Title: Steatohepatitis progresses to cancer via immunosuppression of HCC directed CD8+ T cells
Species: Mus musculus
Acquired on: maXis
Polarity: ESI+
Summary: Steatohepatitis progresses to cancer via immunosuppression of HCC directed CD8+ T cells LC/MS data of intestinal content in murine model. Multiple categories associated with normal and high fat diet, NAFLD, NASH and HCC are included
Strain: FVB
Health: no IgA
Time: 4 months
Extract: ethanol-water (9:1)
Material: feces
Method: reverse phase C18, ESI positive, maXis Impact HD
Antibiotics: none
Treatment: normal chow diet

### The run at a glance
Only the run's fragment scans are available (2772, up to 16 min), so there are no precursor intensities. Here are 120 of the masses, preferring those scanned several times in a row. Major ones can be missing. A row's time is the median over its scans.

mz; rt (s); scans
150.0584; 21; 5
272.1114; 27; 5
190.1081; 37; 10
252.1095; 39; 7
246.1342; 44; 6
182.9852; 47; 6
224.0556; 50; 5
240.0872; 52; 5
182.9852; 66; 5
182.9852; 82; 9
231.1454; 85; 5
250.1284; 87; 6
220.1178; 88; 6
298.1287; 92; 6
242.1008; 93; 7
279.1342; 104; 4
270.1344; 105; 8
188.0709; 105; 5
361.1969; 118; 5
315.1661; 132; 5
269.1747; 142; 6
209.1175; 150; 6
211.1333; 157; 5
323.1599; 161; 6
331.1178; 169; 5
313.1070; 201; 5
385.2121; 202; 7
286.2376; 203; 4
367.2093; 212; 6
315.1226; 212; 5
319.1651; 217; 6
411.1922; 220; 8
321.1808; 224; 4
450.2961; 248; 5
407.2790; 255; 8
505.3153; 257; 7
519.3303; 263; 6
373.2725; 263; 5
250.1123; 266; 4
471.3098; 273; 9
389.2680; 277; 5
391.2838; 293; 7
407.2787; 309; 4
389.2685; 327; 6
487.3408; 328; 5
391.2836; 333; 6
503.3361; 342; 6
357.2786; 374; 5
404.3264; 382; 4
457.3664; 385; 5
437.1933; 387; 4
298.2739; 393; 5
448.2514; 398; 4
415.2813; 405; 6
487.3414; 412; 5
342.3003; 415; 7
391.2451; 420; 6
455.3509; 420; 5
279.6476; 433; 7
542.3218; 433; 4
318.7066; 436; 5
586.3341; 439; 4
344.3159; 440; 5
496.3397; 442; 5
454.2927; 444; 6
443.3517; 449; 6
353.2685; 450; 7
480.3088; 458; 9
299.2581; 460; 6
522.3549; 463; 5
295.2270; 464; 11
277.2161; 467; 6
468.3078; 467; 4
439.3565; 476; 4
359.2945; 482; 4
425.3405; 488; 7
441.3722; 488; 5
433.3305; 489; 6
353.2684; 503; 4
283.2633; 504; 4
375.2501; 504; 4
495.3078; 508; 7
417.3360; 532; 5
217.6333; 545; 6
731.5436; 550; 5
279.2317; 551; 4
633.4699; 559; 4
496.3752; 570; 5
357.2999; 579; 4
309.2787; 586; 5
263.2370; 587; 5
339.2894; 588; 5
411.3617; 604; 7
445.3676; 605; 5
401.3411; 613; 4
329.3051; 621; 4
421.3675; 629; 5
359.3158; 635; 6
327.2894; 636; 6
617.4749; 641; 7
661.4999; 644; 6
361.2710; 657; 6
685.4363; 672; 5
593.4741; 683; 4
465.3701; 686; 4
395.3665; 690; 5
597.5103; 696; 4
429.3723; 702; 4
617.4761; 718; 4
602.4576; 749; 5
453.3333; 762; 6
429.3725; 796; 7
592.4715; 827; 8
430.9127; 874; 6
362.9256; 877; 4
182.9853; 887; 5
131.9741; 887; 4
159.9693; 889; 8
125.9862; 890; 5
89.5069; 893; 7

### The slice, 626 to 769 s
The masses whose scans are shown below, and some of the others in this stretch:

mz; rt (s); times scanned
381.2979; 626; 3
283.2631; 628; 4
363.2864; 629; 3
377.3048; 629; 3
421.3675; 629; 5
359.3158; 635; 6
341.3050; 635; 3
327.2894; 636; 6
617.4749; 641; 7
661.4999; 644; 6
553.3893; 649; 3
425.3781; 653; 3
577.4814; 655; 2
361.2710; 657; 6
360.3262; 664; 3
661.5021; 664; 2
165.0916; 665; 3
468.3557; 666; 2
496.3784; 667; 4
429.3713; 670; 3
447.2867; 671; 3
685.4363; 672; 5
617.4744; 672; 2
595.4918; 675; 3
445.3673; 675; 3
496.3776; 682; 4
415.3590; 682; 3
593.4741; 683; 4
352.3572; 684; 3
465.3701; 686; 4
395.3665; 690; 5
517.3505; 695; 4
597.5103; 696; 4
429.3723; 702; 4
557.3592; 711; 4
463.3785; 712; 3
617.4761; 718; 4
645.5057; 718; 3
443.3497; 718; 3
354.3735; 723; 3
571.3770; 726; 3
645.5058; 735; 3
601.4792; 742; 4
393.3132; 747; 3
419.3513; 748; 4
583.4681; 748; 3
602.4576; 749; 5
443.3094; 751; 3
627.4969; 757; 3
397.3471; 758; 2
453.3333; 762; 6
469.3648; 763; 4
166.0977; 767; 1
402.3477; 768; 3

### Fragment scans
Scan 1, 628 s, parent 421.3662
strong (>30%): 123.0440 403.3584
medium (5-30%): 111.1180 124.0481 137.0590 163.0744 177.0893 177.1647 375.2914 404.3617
Likely formula C27H48O3 ([M+H]+, ion C27H49O3+). Confidence 0.93.
Peak formulas, by exact mass: 123.0440 C7H7O2+; 137.0590 C8H9O2+; 163.0744 C10H11O2+; 403.3584 C27H47O2+ loss of H2O

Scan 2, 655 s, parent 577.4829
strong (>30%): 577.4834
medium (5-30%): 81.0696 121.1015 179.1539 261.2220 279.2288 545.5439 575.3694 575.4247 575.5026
Ion formula probably C36H65O5+.

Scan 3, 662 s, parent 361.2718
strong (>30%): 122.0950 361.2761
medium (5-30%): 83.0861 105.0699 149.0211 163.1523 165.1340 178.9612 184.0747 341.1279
By mass alone: 105.0699 C8H9+, 83.0861 C6H11+.

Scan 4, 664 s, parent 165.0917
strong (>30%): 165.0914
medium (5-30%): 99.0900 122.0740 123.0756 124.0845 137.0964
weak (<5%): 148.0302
The ion is C10H13O2+. A better scan would help confirm this.

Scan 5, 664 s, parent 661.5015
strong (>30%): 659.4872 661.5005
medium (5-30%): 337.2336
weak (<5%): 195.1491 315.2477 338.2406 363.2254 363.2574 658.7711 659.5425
Unknown.

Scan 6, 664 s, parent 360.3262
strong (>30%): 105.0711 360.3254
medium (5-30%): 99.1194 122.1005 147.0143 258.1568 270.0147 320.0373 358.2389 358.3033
Ion formula probably C24H42NO+.

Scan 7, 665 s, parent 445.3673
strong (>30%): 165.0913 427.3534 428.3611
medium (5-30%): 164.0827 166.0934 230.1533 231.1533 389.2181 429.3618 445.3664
Ion formula probably C29H49O3+.

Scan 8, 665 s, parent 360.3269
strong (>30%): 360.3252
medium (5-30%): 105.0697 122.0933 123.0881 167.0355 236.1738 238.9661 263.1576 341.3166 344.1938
Ion formula probably C24H42NO+.

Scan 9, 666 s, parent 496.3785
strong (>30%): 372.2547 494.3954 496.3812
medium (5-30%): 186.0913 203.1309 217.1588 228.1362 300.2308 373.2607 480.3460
Unknown.

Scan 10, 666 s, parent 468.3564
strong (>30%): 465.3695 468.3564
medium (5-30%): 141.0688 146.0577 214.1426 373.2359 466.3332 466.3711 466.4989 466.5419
By mass alone: 141.0688 C11H9+.

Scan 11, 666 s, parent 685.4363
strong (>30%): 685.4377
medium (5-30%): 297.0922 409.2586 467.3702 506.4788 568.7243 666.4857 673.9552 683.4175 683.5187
The ion is C42H63NaO4P+. Another ion of the same compound would help confirm this.

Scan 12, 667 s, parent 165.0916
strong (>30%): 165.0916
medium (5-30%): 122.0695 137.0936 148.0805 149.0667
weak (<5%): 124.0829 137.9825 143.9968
The ion is C10H13O2+. A better scan would help confirm this.

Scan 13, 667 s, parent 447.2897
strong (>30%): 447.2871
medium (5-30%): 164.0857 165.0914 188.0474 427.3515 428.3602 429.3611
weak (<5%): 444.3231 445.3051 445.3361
By mass alone: 165.0914 C10H13O2+.

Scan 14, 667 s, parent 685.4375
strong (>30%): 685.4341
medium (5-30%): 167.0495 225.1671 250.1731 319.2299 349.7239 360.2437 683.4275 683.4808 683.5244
The ion is C42H63NaO4P+. Another ion of the same compound would help confirm this.

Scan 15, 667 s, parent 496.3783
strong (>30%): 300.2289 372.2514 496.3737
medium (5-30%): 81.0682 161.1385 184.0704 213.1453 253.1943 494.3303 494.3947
By mass alone: 161.1385 C6H17N4O+.

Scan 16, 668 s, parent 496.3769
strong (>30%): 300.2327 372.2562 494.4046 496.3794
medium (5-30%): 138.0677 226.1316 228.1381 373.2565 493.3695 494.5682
Ion formula probably C32H50NO3+. A better scan would help confirm this.

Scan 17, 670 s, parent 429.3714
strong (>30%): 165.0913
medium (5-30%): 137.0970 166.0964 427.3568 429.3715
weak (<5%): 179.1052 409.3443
The ion is C29H49O2+. A better scan would help confirm this. Confidence 0.97.
Peak formulas, by exact mass: 165.0913 C10H13O2+; 429.3715 C29H49O2+ (precursor)

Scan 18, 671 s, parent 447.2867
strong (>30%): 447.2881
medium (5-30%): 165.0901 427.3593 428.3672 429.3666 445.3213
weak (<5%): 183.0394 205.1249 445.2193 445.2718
Ion formula probably C28H40NaO3+. Another ion of the same compound would help confirm this.

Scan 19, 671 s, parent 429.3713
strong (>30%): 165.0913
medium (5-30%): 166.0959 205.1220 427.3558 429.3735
Likely formula C29H48O2 ([M+H]+, ion C29H49O2+). Confidence 0.79.
Candidates for C29H48O2 [M+H]+, with the chance of each: 19% Cc1c(C)c2c(c(C)c1O)CCC(C)(C=CCC(C)CCCC(C)CCCC(C)C)O2; 5% Cc1c(C)c2c(c(C)c1O)CCC(C)(CCCC(C)CCCC(C)CCC1CC1C)O2; 4% C=C(C)C(CCC(C)CCCC(C)C)CCC1(C)CCc2c(C)c(O)c(C)c(C)c2O1; 3% CCCCCCCCCCCCCC=CCC1(C)CCc2c(C)c(O)c(C)c(C)c2O1; 69% other
Peak formulas, by exact mass: 165.0913 C10H13O2+; 205.1220 C13H17O2+; 429.3735 C29H49O2+ (precursor)

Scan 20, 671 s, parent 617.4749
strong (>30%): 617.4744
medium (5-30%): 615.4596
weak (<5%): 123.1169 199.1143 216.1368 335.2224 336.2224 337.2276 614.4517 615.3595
Ion formula probably C36H66NaO6+. A better scan would help confirm this.

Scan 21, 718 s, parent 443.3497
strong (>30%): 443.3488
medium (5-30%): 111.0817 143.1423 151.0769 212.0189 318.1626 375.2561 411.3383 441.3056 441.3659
Ion formula probably C29H47O3+. This spectrum alone may not be enough to confirm it.

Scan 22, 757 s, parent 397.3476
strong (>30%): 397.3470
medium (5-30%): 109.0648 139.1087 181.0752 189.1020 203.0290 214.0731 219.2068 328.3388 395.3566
Ion formula probably C28H45O+. A better scan would help confirm this.

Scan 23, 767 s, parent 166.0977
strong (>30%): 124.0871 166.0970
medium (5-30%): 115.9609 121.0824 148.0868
Likely formula C8H11N3O ([M+H]+, ion C8H12N3O+). Confidence 0.95.
Candidates for C8H11N3O [M+H]+, with the chance of each: 10% CC(=O)Nc1cc(C)cc(N)n1 (in silico); 5% CC(=O)Nc1ccc(C)c(N)n1 (in silico); 4% CC(=O)Nc1nc(N)ccc1C (in silico); 81% other
Peak formulas, by exact mass: 124.0871 C6H10N3+ loss of C2H2O; 148.0868 C8H10N3+ loss of H2O; 166.0970 C8H12N3O+ (precursor)

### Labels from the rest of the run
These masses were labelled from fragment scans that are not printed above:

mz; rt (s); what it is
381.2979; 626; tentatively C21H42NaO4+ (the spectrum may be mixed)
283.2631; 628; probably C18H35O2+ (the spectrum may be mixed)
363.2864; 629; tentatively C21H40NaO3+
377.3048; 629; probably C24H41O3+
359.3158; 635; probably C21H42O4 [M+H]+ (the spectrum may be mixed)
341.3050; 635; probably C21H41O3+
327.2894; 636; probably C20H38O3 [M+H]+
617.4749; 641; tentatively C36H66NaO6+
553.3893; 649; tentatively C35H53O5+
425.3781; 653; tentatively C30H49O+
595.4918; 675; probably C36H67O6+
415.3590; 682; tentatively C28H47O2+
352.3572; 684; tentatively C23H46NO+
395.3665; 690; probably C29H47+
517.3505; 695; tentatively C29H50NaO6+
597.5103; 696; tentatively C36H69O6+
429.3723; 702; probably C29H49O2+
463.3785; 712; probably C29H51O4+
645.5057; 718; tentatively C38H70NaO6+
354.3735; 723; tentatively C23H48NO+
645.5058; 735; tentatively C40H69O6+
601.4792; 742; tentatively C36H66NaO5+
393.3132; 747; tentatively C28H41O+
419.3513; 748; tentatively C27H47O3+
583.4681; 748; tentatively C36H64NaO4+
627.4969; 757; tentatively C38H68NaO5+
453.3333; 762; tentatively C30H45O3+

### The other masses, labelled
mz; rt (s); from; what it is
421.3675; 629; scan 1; probably C27H48O3 [M+H]+
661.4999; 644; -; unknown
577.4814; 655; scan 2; tentatively C36H65O5+
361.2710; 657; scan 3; unknown
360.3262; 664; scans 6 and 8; tentatively C24H42NO+
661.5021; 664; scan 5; unknown
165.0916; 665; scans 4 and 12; probably C10H13O2+
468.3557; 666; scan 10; unknown
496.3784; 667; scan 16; tentatively C32H50NO3+
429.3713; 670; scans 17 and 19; probably C29H48O2 [M+H]+
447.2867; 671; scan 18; tentatively C28H40NaO3+
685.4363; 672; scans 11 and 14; probably C42H63NaO4P+
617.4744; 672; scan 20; tentatively C36H66NaO6+
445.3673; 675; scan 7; tentatively C29H49O3+
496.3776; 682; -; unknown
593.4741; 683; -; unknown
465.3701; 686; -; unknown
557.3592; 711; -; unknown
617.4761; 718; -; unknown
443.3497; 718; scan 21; tentatively C29H47O3+
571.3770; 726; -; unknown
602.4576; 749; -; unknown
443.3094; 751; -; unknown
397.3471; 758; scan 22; tentatively C28H45O+
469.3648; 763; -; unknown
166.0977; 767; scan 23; probably C8H11N3O [M+H]+
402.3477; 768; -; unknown